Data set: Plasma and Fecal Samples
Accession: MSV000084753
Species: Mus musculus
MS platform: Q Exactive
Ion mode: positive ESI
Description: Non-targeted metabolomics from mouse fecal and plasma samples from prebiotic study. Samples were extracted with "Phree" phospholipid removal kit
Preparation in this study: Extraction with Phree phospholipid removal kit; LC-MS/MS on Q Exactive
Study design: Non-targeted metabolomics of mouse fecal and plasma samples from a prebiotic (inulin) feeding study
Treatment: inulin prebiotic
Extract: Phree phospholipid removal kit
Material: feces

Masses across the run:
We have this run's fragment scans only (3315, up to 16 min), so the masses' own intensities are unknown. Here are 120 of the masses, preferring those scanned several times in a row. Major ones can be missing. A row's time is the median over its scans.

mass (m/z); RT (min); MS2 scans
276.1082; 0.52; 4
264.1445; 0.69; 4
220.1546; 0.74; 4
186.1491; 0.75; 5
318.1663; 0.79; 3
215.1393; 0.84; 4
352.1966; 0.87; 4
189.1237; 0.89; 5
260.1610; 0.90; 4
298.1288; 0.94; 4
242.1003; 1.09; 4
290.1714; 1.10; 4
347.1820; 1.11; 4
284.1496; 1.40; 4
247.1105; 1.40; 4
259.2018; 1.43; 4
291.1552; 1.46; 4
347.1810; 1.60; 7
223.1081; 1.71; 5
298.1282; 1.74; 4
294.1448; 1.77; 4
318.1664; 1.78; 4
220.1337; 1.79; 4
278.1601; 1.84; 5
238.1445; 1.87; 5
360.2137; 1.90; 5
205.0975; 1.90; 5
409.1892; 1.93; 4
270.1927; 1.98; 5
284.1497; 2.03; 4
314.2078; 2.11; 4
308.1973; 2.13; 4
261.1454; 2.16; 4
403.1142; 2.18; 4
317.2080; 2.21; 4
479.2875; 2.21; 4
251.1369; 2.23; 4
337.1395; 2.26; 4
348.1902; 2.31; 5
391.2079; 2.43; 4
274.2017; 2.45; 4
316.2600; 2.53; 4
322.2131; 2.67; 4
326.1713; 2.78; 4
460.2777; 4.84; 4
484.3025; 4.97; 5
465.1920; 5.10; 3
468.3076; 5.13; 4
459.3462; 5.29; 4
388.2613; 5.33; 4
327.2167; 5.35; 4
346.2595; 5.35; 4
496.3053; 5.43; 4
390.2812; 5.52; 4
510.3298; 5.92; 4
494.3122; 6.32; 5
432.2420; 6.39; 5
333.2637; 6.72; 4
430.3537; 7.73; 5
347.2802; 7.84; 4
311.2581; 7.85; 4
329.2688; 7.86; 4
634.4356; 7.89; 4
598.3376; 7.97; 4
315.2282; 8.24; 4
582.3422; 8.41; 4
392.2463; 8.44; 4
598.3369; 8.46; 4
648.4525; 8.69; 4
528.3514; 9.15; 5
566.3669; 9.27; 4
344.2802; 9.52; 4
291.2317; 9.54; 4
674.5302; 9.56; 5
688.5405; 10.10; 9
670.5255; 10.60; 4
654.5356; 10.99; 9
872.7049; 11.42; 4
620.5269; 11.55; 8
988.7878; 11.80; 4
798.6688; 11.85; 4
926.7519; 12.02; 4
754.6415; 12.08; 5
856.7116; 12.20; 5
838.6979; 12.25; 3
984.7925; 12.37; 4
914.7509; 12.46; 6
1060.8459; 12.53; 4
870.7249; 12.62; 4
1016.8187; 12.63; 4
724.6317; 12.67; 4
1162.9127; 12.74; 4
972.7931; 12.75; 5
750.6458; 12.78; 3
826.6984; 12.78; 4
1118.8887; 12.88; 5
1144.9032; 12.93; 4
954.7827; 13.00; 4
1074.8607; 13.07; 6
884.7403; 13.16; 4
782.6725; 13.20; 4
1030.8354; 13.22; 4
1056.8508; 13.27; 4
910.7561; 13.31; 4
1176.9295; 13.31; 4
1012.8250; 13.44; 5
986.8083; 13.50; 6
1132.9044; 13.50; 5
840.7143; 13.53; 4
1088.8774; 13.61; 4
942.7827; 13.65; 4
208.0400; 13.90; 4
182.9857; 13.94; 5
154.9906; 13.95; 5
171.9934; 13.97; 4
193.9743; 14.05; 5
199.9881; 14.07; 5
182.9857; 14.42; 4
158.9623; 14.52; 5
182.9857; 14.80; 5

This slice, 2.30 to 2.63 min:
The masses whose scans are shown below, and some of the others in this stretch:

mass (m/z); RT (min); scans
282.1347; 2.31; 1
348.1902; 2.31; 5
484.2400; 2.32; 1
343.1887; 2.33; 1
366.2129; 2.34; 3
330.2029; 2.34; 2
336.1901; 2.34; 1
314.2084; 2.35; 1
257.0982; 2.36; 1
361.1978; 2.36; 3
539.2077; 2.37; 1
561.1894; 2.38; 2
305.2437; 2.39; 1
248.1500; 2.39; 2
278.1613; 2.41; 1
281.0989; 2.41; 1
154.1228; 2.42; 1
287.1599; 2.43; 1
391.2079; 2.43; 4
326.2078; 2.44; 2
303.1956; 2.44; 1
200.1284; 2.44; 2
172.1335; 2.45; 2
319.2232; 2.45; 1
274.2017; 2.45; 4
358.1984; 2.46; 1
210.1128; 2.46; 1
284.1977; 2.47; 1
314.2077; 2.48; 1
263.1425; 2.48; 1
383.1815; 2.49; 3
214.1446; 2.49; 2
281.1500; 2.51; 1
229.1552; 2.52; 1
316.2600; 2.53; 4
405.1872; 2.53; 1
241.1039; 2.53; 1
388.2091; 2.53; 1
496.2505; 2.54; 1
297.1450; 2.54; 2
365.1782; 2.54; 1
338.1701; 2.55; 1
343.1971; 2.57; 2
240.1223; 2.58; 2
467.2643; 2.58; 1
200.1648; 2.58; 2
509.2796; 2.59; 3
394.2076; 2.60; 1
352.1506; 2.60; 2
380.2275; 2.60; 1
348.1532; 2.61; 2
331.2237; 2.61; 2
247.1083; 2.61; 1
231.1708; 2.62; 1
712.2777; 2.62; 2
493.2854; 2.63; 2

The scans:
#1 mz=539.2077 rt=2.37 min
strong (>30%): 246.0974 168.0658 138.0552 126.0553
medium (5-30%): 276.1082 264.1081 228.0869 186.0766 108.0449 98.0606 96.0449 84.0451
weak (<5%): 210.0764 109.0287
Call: (DAG)(NAM)-None, C21H34N2O14, [M+H]+, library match (level 2). SMILES CC(=O)NC1C(OC2C(CO)OC(O)C(NC(C)=O)C2OC(C)C(=O)O)OC(COC(C)=O)C(O)C1O. Class: Organic oxygen compounds / Organooxygen compounds.
Peak assignments:
- m/z 246.0974 C10H16NO6+ (piece *C1OC(COC(C)=O)C(O)C(O)C1NC(C)=O)
- m/z 228.0869 C10H14NO5+
- m/z 168.0658 C8H10NO3+
- m/z 138.0552 C7H8NO2+
- m/z 126.0553 C6H8NO2+
- m/z 108.0449 C6H6NO+
- m/z 84.0451 C4H6NO+

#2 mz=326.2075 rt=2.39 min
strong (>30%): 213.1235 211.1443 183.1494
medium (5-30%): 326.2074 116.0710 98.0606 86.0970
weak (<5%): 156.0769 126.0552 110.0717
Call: Ion C16H28N3O4+, likely [M+H]+ of C16H27N3O4; structure open. (p = 0.98). Class: Polypeptides.
Ranked candidates for C16H27N3O4 [M+H]+:
- Ile-Pro-Pro, CCC(C)C(N)C(=O)N1CCCC1C(=O)N1CCCC1C(=O)O: 47%
- Leu-Pro-Pro, CC(C)CC(N)C(=O)N1CCCC1C(=O)N1CCCC1C(=O)O: 32%
- not listed: 21%
Peak assignments:
- m/z 326.2074 C16H28N3O4+ (precursor)
- m/z 213.1235 C10H17N2O3+
- m/z 211.1443 C11H19N2O2+
- m/z 183.1494 C10H19N2O+
- m/z 126.0552 C6H8NO2+
- m/z 116.0710 C5H10NO2+
- m/z 98.0606 C5H8NO+
- m/z 86.0970 C5H12N+

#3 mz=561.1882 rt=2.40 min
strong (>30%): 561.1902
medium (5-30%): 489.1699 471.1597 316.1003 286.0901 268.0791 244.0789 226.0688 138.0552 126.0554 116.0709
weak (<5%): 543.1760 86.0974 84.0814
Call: Appears at about the same time as scan 1, and the two masses fit one molecule, C21H34N2O14, as [M+H]+ there and [M+Na]+ here. The ion is then C21H34N2NaO14+.
Ranked candidates for C21H34N2O14 [M+Na]+:
- (DAG)(NAM)-None, CC(=O)NC1C(OC2C(CO)OC(O)C(NC(C)=O)C2OC(C)C(=O)O)OC(COC(C)=O)C(O)C1O: 19%
- CC(=O)NC1C(OC2C(CO)OC(O)C(NC(C)=O)C2OC(C)C(=O)O)OC(CO)C(OC(C)=O)C1O (in silico): 3%
- not listed: 78%
Peak assignments:
- m/z 561.1902 C21H34N2NaO14+ (precursor)
- m/z 489.1699 C18H30N2NaO12+ loss of C3H4O2
- m/z 471.1597 C18H28N2NaO11+ loss of C3H6O3
- m/z 316.1003 C11H19NNaO8+
- m/z 286.0901 C10H17NNaO7+
- m/z 268.0791 C10H15NNaO6+
- m/z 244.0789 C8H15NNaO6+
- m/z 226.0688 C8H13NNaO5+
- m/z 138.0552 C7H8NO2+
- m/z 126.0554 C6H8NO2+
- m/z 116.0709 C5H10NO2+
- m/z 86.0974 C5H12N+
- m/z 84.0814 C5H10N+

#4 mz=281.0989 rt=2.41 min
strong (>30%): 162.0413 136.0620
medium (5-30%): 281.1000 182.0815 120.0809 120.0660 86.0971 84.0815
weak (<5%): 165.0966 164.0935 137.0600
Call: Tentatively 3-hydroxy-2-(7H-purin-6-ylcarbamoylamino)butanoic acid, CC(O)C(NC(=O)Nc1ncnc2nc[nH]c12)C(=O)O (C10H12N6O4, [M+H]+). (p = 0.64).
Ranked candidates for C10H12N6O4 [M+H]+:
- 3-hydroxy-2-(7H-purin-6-ylcarbamoylamino)butanoic acid, CC(O)C(NC(=O)Nc1ncnc2nc[nH]c12)C(=O)O: 64%
- not listed: 36%
Peak assignments:
- m/z 281.1000 C10H13N6O4+ (precursor)
- m/z 162.0413 C6H4N5O+
- m/z 136.0620 C5H6N5+
- m/z 120.0660 C4H10NO3+
- m/z 84.0815 C5H10N+

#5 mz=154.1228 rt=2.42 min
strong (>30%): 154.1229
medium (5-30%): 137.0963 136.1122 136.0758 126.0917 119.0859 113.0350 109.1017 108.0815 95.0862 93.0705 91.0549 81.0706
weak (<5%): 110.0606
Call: Composition C9H16NO+; not identified further. (p = 1.00).
Ranked candidates for C9H17NO2 [M+H-H2O]+:
- gabapentin, NCC1(CC(=O)O)CCCCC1: 18%
- 2-aminonon-5-enoic acid, CCCC=CCCC(N)C(=O)O: 3%
- not listed: 79%
Peak assignments:
- m/z 154.1229 C9H16NO+ (precursor)
- m/z 137.0963 C9H13O+ loss of NH3
- m/z 136.1122 C9H14N+ loss of H2O
- m/z 126.0917 C7H12NO+ loss of C2H4
- m/z 119.0859 C9H11+ loss of H2O + NH3
- m/z 110.0606 C6H8NO+ loss of C3H8
- m/z 109.1017 C8H13+ loss of CH3NO
- m/z 108.0815 C7H10N+ loss of C2H6O
- m/z 95.0862 C7H11+ loss of C2H5NO
- m/z 93.0705 C7H9+ loss of C2H7NO
- m/z 91.0549 C7H7+
- m/z 81.0706 C6H9+ loss of C3H7NO

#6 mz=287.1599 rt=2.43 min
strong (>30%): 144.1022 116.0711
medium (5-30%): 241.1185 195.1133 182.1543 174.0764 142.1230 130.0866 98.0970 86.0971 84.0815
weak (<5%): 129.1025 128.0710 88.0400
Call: Ion C13H23N2O5+, likely [M+H]+ of C13H22N2O5; structure open. (p = 0.92). Class: Carboxylic acids and derivatives.
Peak assignments:
- m/z 241.1185 C11H17N2O4+ loss of C2H6O
- m/z 195.1133 C10H15N2O2+ loss of C3H8O3
- m/z 182.1543 C11H20NO+
- m/z 174.0764 C7H12NO4+
- m/z 144.1022 C7H14NO2+
- m/z 142.1230 C8H16NO+
- m/z 130.0866 C6H12NO2+
- m/z 128.0710 C6H10NO2+
- m/z 116.0711 C5H10NO2+
- m/z 98.0970 C6H12N+
- m/z 88.0400 C3H6NO2+
- m/z 86.0971 C5H12N+
- m/z 84.0815 C5H10N+

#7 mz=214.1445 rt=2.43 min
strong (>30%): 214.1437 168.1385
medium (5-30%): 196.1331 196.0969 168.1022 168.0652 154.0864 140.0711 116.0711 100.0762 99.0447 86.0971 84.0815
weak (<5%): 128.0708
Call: Ion C11H20NO3+, likely [M+H]+ of C11H19NO3; structure open. (p = 0.92).
Peak assignments:
- m/z 214.1437 C11H20NO3+ (precursor)
- m/z 196.1331 C11H18NO2+ loss of H2O
- m/z 168.1385 C10H18NO+ loss of CH2O2
- m/z 168.1022 C9H14NO2+ loss of C2H6O
- m/z 154.0864 C8H12NO2+ loss of C3H8O
- m/z 140.0711 C7H10NO2+ loss of C4H10O
- m/z 128.0708 C6H10NO2+ loss of C5H10O
- m/z 116.0711 C5H10NO2+ loss of C6H10O
- m/z 100.0762 C5H10NO+
- m/z 99.0447 C5H7O2+
- m/z 86.0971 C5H12N+
- m/z 84.0815 C5H10N+

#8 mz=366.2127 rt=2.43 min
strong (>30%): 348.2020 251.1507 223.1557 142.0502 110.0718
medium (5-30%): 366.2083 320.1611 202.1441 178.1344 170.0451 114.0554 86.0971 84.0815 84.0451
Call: Neutral losses: H2O to 348.2020. Fragments with one fitting formula: 142.0502 C6H8NO3+, 114.0554 C5H8NO2+, 110.0718 C5H8N3+, 86.0971 C5H12N+, 84.0815 C5H10N+, 84.0451 C4H6NO+. No formula scored well. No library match.

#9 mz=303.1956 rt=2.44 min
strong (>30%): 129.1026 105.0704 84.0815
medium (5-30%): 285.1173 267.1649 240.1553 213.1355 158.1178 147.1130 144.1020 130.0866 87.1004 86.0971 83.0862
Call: Fragments with one fitting formula: 129.1026 C6H13N2O+, 105.0704 C8H9+, 86.0971 C5H12N+, 84.0815 C5H10N+, 83.0862 C6H11+. No formula scored well. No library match.

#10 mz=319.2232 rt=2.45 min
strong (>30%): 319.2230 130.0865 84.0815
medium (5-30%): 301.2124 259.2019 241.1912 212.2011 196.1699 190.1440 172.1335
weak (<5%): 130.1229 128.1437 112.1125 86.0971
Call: Ion C15H31N2O5+, likely [M+H]+ of C15H30N2O5; structure open. (p = 0.99). Class: Carboxylic acids and derivatives.
Peak assignments:
- m/z 319.2230 C15H31N2O5+ (precursor)
- m/z 301.2124 C15H29N2O4+ loss of H2O
- m/z 259.2019 C13H27N2O3+ loss of C2H4O2
- m/z 241.1912 C13H25N2O2+ loss of C2H6O3
- m/z 212.2011 C13H26NO+
- m/z 196.1699 C12H22NO+
- m/z 190.1440 C9H20NO3+
- m/z 172.1335 C9H18NO2+
- m/z 130.1229 C7H16NO+
- m/z 130.0865 C6H12NO2+
- m/z 128.1437 C8H18N+
- m/z 112.1125 C7H14N+
- m/z 86.0971 C5H12N+
- m/z 84.0815 C5H10N+

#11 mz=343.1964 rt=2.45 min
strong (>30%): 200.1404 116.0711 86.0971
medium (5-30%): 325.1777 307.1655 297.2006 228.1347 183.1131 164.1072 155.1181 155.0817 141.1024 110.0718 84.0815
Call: Ion C15H27N4O5+, likely [M+H]+ of C15H26N4O5; structure open. (p = 0.92).
Peak assignments:
- m/z 228.1347 C10H18N3O3+
- m/z 200.1404 C9H18N3O2+
- m/z 183.1131 C9H15N2O2+
- m/z 164.1072 C10H14NO+
- m/z 155.1181 C8H15N2O+
- m/z 155.0817 C7H11N2O2+
- m/z 141.1024 C7H13N2O+
- m/z 116.0711 C5H10NO2+
- m/z 110.0718 C5H8N3+
- m/z 86.0971 C5H12N+
- m/z 84.0815 C5H10N+

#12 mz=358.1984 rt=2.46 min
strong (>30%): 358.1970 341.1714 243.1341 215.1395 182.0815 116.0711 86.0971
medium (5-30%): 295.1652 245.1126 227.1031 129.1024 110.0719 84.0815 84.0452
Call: Neutral losses: NH3 to 341.1714. Ranked ion formulas (unconfirmed): C16H28N3O6+, score 0.87. If right, neutral C16H27N3O6, [M+H]+. Assuming C16H28N3O6+: assigned ions: 341.1714 C16H25N2O6+, 295.1652 C15H23N2O4+, 243.1341 C11H19N2O4+, 227.1031 C10H15N2O4+, 215.1395 C10H19N2O3+, 182.0815 C9H12NO3+, 129.1024 C6H13N2O+, 116.0711 C5H10NO2+, 110.0719 C5H8N3+, 86.0971 C5H12N+, 84.0815 C5H10N+, 84.0452 C4H6NO+. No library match.

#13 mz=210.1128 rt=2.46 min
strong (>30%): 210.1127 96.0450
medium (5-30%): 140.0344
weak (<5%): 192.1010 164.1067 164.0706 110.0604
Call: Composition C11H16NO3+; not identified further. (p = 0.94).
Ranked candidates for C11H15NO3 [M+H]+:
- CCC(C)C(C(=O)O)n1ccccc1=O (in silico): 15%
- 2-(2-formylpyrrol-1-yl)-3-methylpentanoic acid, CCC(C)C(C(=O)O)n1cccc1C=O: 5%
- not listed: 80%
Peak assignments:
- m/z 210.1127 C11H16NO3+ (precursor)
- m/z 164.1067 C10H14NO+ loss of CH2O2
- m/z 140.0344 C6H6NO3+ loss of C5H10
- m/z 96.0450 C5H6NO+

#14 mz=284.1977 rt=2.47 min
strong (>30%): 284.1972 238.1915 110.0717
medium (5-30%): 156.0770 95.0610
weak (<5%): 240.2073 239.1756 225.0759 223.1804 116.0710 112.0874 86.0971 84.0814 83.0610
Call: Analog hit: a known compound | CCCCCC(CC)NC(Cc1cnc[nH]1)C(=O)O | [M+H]+ | delta +15.9949 | +O. Formula C14H25N3O3, [M+H]+. Likely change: an extra oxygen (hydroxylated or oxidized form). The scaffold is a hypothesis.
Peak assignments:
- m/z 284.1972 C14H26N3O3+ (precursor)
- m/z 240.2073 C13H26N3O+ loss of CO2
- m/z 238.1915 C13H24N3O+ loss of CH2O2
- m/z 156.0770 C6H10N3O2+
- m/z 112.0874 C5H10N3+
- m/z 110.0717 C5H8N3+
- m/z 95.0610 C5H7N2+
- m/z 83.0610 C4H7N2+

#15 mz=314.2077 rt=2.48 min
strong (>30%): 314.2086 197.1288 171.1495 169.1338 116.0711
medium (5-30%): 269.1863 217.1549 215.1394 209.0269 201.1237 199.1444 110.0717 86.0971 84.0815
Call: Ion C15H28N3O4+, likely [M+H]+ of C15H27N3O4; structure open. (p = 0.99).
Ranked candidates for C15H27N3O4 [M+H]+:
- Pro-Val-Val, CC(C)C(NC(=O)C(NC(=O)C1CCCN1)C(C)C)C(=O)O: 44%
- Val-Val-Pro, CC(C)C(N)C(=O)NC(C(=O)N1CCCC1C(=O)O)C(C)C: 3%
- not listed: 53%
Peak assignments:
- m/z 314.2086 C15H28N3O4+ (precursor)
- m/z 269.1863 C14H25N2O3+ loss of CH3NO
- m/z 217.1549 C10H21N2O3+ loss of C5H7NO
- m/z 215.1394 C10H19N2O3+ loss of C5H9NO
- m/z 201.1237 C9H17N2O3+
- m/z 199.1444 C10H19N2O2+
- m/z 197.1288 C10H17N2O2+
- m/z 171.1495 C9H19N2O+
- m/z 169.1338 C9H17N2O+
- m/z 116.0711 C5H10NO2+
- m/z 110.0717 C5H8N3+
- m/z 86.0971 C5H12N+
- m/z 84.0815 C5H10N+

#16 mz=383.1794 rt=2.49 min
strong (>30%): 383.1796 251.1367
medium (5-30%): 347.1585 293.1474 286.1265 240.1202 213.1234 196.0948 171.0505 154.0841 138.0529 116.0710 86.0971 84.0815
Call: Ion C16H28N2NaO7+, likely [M+Na]+ of C16H28N2O7; structure open. (p = 0.87).
Peak assignments:
- m/z 383.1796 C16H28N2NaO7+ (precursor)
- m/z 293.1474 C13H22N2NaO4+ loss of C3H6O3
- m/z 286.1265 C11H21NNaO6+ loss of C5H7NO
- m/z 251.1367 C11H20N2NaO3+
- m/z 240.1202 C10H19NNaO4+
- m/z 213.1234 C10H17N2O3+
- m/z 196.0948 C8H15NNaO3+
- m/z 171.0505 C4H11O7+
- m/z 154.0841 C6H13NNaO2+
- m/z 138.0529 C5H9NNaO2+
- m/z 116.0710 C5H10NO2+
- m/z 86.0971 C5H12N+
- m/z 84.0815 C5H10N+

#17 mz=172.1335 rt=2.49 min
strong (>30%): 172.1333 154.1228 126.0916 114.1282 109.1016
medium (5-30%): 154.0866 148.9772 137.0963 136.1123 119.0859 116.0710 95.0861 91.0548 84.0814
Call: Composition C9H18NO2+; not identified further. (p = 1.00).
Peak assignments:
- m/z 172.1333 C9H18NO2+ (precursor)
- m/z 154.1228 C9H16NO+ loss of H2O
- m/z 137.0963 C9H13O+ loss of H2O + NH3
- m/z 136.1123 C9H14N+ loss of 2 H2O
- m/z 126.0916 C7H12NO+ loss of C2H6O
- m/z 119.0859 C9H11+ loss of 2 H2O + NH3
- m/z 116.0710 C5H10NO2+ loss of C4H8
- m/z 114.1282 C7H16N+ loss of C2H2O2
- m/z 109.1016 C8H13+ loss of CH5NO2
- m/z 95.0861 C7H11+ loss of C2H7NO2
- m/z 91.0548 C7H7+
- m/z 84.0814 C5H10N+ loss of C4H8O2

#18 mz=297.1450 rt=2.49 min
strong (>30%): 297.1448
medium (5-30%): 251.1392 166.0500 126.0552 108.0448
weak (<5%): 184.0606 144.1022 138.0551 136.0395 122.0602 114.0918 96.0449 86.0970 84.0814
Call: Ion C14H21N2O5+, likely [M+H]+ of C14H20N2O5; structure open. (p = 0.95). Class: Carboxylic acids and derivatives.
Peak assignments:
- m/z 297.1448 C14H21N2O5+ (precursor)
- m/z 251.1392 C13H19N2O3+ loss of CH2O2
- m/z 184.0606 C8H10NO4+
- m/z 166.0500 C8H8NO3+
- m/z 144.1022 C7H14NO2+
- m/z 138.0551 C7H8NO2+
- m/z 136.0395 C7H6NO2+
- m/z 126.0552 C6H8NO2+
- m/z 122.0602 C7H8NO+
- m/z 114.0918 C6H12NO+
- m/z 108.0448 C6H6NO+
- m/z 96.0449 C5H6NO+
- m/z 86.0970 C5H12N+
- m/z 84.0814 C5H10N+

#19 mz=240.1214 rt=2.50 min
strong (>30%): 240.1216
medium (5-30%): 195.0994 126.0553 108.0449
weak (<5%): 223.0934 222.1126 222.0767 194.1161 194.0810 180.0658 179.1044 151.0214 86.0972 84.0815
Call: Ion formula probably C10H19NNaO4+. Another ion of the same compound would help confirm this. (p = 0.85).
Peak assignments:
- m/z 240.1216 C10H19NNaO4+ (precursor)
- m/z 195.0994 C9H16NaO3+ loss of CH3NO
- m/z 194.1161 C9H17NNaO2+ loss of CH2O2
- m/z 179.1044 C9H16NaO2+ loss of CH3NO2
- m/z 126.0553 C6H8NO2+
- m/z 108.0449 C6H6NO+
- m/z 86.0972 C5H12N+
- m/z 84.0815 C5H10N+

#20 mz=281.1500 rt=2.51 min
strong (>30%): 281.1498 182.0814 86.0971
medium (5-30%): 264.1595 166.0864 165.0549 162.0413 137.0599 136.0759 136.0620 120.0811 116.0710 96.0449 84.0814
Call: Ion C14H21N2O4+, likely [M+H]+ of C14H20N2O4; structure open. (p = 0.93). Class: Carboxylic acids and derivatives.
Ranked candidates for C14H20N2O4 [M+H]+:
- 2-(5-aminopentanoylamino)-3-(4-hydroxyphenyl)propanoic acid, NCCCCC(=O)NC(Cc1ccc(O)cc1)C(=O)O: 11%
- Val-Tyr, CC(C)C(N)C(=O)NC(Cc1ccc(O)cc1)C(=O)O: 5%
- not listed: 84%
Peak assignments:
- m/z 281.1498 C14H21N2O4+ (precursor)
- m/z 182.0814 C9H12NO3+ loss of C5H9NO
- m/z 166.0864 C9H12NO2+
- m/z 165.0549 C9H9O3+
- m/z 137.0599 C8H9O2+
- m/z 136.0759 C8H10NO+
- m/z 120.0811 C8H10N+
- m/z 116.0710 C5H10NO2+
- m/z 96.0449 C5H6NO+
- m/z 86.0971 C5H12N+
- m/z 84.0814 C5H10N+

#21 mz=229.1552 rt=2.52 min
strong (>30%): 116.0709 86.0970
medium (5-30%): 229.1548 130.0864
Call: Tentatively H-Ile-Pro-OH, CCC(C)C(N)C(=O)N1CCCC1C(=O)O or a related isomer (C11H20N2O3, [M+H]+). (p = 0.51). Class: Carboxylic acids and derivatives.
Ranked candidates for C11H20N2O3 [M+H]+:
- H-Ile-Pro-OH, CCC(C)C(N)C(=O)N1CCCC1C(=O)O: 18%
- Leucylproline, CC(C)CC(N)C(=O)N1CCCC1C(=O)O: 14%
- not listed: 68%
Peak assignments:
- m/z 229.1548 C11H21N2O3+ (precursor)
- m/z 130.0864 C6H12NO2+ loss of C5H9NO
- m/z 116.0709 C5H10NO2+
- m/z 86.0970 C5H12N+

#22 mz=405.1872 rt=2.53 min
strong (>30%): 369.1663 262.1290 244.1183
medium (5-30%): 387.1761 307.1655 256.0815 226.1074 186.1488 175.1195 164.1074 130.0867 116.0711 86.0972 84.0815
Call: Ion C17H29N2O9+, likely [M+H]+ of C17H28N2O9; structure open. (p = 0.92). Class: Carboxylic acids and derivatives.
Peak assignments:
- m/z 387.1761 C17H27N2O8+ loss of H2O
- m/z 369.1663 C17H25N2O7+ loss of 2 H2O
- m/z 307.1655 C16H23N2O4+
- m/z 262.1290 C11H20NO6+
- m/z 256.0815 C11H14NO6+
- m/z 244.1183 C11H18NO5+
- m/z 226.1074 C11H16NO4+
- m/z 186.1488 C10H20NO2+
- m/z 164.1074 C10H14NO+
- m/z 130.0867 C6H12NO2+
- m/z 116.0711 C5H10NO2+
- m/z 86.0972 C5H12N+
- m/z 84.0815 C5H10N+

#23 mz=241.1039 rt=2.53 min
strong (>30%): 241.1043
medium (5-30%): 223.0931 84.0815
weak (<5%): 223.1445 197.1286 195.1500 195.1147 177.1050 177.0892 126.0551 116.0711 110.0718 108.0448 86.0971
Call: Neutral losses: H2O to 223.0931, CH2O2 + H2O to 177.0892. Fragments with one fitting formula: 110.0718 C5H8N3+. No formula scored well. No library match.

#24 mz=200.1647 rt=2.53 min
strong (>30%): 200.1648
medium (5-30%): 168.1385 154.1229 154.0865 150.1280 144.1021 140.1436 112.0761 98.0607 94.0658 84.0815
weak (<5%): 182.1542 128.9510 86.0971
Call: Composition C11H22NO2+; not identified further. (p = 0.99).
Peak assignments:
- m/z 200.1648 C11H22NO2+ (precursor)
- m/z 182.1542 C11H20NO+ loss of H2O
- m/z 168.1385 C10H18NO+ loss of CH4O
- m/z 154.1229 C9H16NO+ loss of C2H6O
- m/z 150.1280 C10H16N+
- m/z 144.1021 C7H14NO2+ loss of C4H8
- m/z 140.1436 C9H18N+ loss of C2H4O2
- m/z 112.0761 C6H10NO+ loss of C5H12O
- m/z 98.0607 C5H8NO+
- m/z 94.0658 C6H8N+
- m/z 86.0971 C5H12N+
- m/z 84.0815 C5H10N+

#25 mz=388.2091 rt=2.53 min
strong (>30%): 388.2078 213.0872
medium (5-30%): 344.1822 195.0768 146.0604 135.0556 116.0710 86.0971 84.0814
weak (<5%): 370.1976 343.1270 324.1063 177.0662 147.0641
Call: Ranked ion formulas (unconfirmed): C17H30N3O7+, score 0.61. If right, neutral C17H29N3O7, [M+H]+. Assuming C17H30N3O7+: fragments: 370.1976 C17H28N3O6+, 344.1822 C15H26N3O6+, 213.0872 C9H13N2O4+, 195.0768 C9H11N2O3+, 177.0662 C9H9N2O2+, 146.0604 C9H8NO+, 135.0556 C7H7N2O+, 116.0710 C5H10NO2+, 86.0971 C5H12N+, 84.0814 C5H10N+. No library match.

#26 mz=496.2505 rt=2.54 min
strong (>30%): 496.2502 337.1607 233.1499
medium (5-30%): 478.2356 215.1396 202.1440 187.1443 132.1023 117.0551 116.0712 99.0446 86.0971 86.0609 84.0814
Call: Fragments with one fitting formula: 132.1023 C6H14NO2+, 117.0551 C5H9O3+, 116.0712 C5H10NO2+, 99.0446 C5H7O2+, 86.0971 C5H12N+, 86.0609 C4H8NO+, 84.0814 C5H10N+. Ranked ion formulas (unconfirmed): C20H38N3O11+, score 0.40. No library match.

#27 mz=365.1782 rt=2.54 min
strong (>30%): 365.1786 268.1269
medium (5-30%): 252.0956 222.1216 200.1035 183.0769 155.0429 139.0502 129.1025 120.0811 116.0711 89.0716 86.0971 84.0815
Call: Elutes with scan 11, and together they fit one molecule, C15H26N4O5, as [M+H]+ there and [M+Na]+ here. That would make the ion C15H26N4NaO5+.
Peak assignments:
- m/z 365.1786 C15H26N4NaO5+ (precursor)
- m/z 268.1269 C10H19N3NaO4+ loss of C5H7NO
- m/z 252.0956 C9H15N3NaO4+
- m/z 222.1216 C9H17N3NaO2+
- m/z 200.1035 C8H14N3O3+
- m/z 183.0769 C8H11N2O3+
- m/z 155.0429 C4H8N2NaO3+
- m/z 139.0502 C6H7N2O2+
- m/z 129.1025 C6H13N2O+
- m/z 120.0811 C8H10N+
- m/z 116.0711 C5H10NO2+
- m/z 89.0716 C3H9N2O+
- m/z 86.0971 C5H12N+
- m/z 84.0815 C5H10N+

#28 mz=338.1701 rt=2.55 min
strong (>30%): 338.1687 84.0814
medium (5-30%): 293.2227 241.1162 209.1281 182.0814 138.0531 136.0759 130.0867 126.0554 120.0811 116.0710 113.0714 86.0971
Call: Neutral losses: C5H7NO3 to 209.1281. Fragments with one fitting formula: 136.0759 C8H10NO+, 130.0867 C6H12NO2+, 126.0554 C6H8NO2+, 120.0811 C8H10N+, 116.0710 C5H10NO2+, 113.0714 C5H9N2O+, 86.0971 C5H12N+, 84.0814 C5H10N+. No formula scored well. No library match.

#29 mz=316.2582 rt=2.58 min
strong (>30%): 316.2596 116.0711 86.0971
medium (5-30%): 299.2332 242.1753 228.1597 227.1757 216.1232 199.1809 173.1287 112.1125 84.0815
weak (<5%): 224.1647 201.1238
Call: Ion C16H34N3O3+, likely [M+H]+ of C16H33N3O3; structure open. (p = 0.92).
Ranked candidates for C16H33N3O3 [M+H]+:
- NCCCNCCCCNC(=O)CCCCCCCC(=O)O (in silico): 12%
- NCCCCNCCCNC(=O)CCCCCCCC(=O)O (in silico): 4%
- not listed: 84%
Peak assignments:
- m/z 316.2596 C16H34N3O3+ (precursor)
- m/z 299.2332 C16H31N2O3+ loss of NH3
- m/z 242.1753 C13H24NO3+ loss of C3H10N2
- m/z 228.1597 C12H22NO3+ loss of C4H12N2
- m/z 227.1757 C12H23N2O2+ loss of C4H11NO
- m/z 224.1647 C13H22NO2+
- m/z 201.1238 C9H17N2O3+
- m/z 199.1809 C11H23N2O+
- m/z 173.1287 C8H17N2O2+
- m/z 116.0711 C5H10NO2+
- m/z 112.1125 C7H14N+
- m/z 86.0971 C5H12N+
- m/z 84.0815 C5H10N+

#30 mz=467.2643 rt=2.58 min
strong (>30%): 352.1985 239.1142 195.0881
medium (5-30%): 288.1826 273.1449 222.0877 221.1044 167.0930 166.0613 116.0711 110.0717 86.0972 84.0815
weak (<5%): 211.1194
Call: Fragments with one fitting formula: 167.0930 C7H11N4O+, 116.0711 C5H10NO2+, 110.0717 C5H8N3+, 86.0972 C5H12N+, 84.0815 C5H10N+. No formula scored well. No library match.

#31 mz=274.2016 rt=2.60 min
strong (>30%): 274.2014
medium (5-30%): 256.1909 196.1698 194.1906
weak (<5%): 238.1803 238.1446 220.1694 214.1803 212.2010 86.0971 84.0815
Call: Ion C14H28NO4+, likely [M+H]+ of C14H27NO4; structure open. (p = 0.94).
Peak assignments:
- m/z 274.2014 C14H28NO4+ (precursor)
- m/z 256.1909 C14H26NO3+ loss of H2O
- m/z 238.1803 C14H24NO2+ loss of 2 H2O
- m/z 220.1694 C14H22NO+ loss of 3 H2O
- m/z 214.1803 C12H24NO2+ loss of C2H4O2
- m/z 212.2010 C13H26NO+ loss of CH2O3
- m/z 196.1698 C12H22NO+ loss of C2H6O3
- m/z 194.1906 C13H24N+ loss of CH4O4
- m/z 86.0971 C5H12N+

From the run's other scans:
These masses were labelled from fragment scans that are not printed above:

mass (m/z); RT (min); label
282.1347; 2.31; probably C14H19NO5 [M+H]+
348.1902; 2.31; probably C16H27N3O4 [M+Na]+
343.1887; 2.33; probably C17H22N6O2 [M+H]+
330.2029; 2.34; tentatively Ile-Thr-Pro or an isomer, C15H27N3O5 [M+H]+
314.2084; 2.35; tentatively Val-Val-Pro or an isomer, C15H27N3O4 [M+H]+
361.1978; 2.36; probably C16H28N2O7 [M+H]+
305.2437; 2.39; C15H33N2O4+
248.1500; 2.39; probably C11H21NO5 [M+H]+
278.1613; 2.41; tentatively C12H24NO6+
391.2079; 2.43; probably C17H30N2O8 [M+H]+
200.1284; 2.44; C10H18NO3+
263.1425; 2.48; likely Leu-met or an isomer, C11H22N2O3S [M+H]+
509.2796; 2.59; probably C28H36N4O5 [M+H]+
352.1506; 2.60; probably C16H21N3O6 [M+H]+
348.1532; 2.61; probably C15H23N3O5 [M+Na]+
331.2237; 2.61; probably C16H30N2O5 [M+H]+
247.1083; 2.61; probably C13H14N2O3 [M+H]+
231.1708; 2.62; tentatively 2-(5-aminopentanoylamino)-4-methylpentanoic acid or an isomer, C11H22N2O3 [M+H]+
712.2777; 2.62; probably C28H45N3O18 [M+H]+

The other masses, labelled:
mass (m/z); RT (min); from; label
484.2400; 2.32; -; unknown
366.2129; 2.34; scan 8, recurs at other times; unknown (perhaps background, or a peak's tail)
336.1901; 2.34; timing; probably [M+Na]+ of the molecule that gives 314.2084 (tentatively Val-Val-Pro or an isomer)
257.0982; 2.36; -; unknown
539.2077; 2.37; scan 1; putatively (DAG)(NAM)-None, C21H34N2O14 [M+H]+
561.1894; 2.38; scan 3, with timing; probably [M+Na]+ of the molecule that gives 539.2077 (putatively (DAG)(NAM)-None)
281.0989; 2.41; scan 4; tentatively 3-hydroxy-2-(7H-purin-6-ylcarbamoylamino)butanoic acid, C10H12N6O4 [M+H]+
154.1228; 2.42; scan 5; C9H16NO+
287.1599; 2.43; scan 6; probably C13H22N2O5 [M+H]+
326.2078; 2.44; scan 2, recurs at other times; probably C16H27N3O4 [M+H]+ (perhaps background, or a peak's tail)
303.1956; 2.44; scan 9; unknown
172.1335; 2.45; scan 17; C9H18NO2+
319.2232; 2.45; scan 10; probably C15H30N2O5 [M+H]+
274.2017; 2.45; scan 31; probably C14H27NO4 [M+H]+
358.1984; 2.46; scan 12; unknown
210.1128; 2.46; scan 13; C11H16NO3+
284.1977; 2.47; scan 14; probably C14H25N3O3 [M+H]+
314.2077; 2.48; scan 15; probably C15H27N3O4 [M+H]+
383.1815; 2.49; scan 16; probably C16H28N2O7 [M+Na]+
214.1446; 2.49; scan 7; probably C11H19NO3 [M+H]+
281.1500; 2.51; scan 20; probably C14H20N2O4 [M+H]+
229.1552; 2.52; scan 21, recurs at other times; tentatively H-Ile-Pro-OH or an isomer, C11H20N2O3 [M+H]+ (perhaps background, or a peak's tail)
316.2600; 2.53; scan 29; probably C16H33N3O3 [M+H]+
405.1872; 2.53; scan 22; probably C17H28N2O9 [M+H]+
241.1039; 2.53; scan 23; unknown
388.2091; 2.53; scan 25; unknown
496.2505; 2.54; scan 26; unknown
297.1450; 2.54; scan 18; probably C14H20N2O5 [M+H]+
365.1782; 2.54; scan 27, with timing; probably [M+Na]+ of the molecule that gives 343.1971 (C15H26N4O5)
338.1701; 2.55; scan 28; unknown
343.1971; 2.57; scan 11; probably C15H26N4O5 [M+H]+
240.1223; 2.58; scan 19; tentatively C10H19NNaO4+
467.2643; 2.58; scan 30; unknown
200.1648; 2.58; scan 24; C11H22NO2+
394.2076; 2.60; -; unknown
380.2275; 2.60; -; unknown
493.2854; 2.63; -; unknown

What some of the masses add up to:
- At 2.35 min, 2 masses probably come from one molecule, tentatively Val-Val-Pro or an isomer (C15H27N3O4): 314.2084 [M+H]+ and 336.1901 [M+Na]+.
- At 2.37 min, 2 masses probably come from one molecule, putatively (DAG)(NAM)-None (C21H34N2O14): 539.2077 [M+H]+ and 561.1894 [M+Na]+.
- At 2.57 min, 2 masses probably come from one molecule, C15H26N4O5: 343.1971 [M+H]+ and 365.1782 [M+Na]+.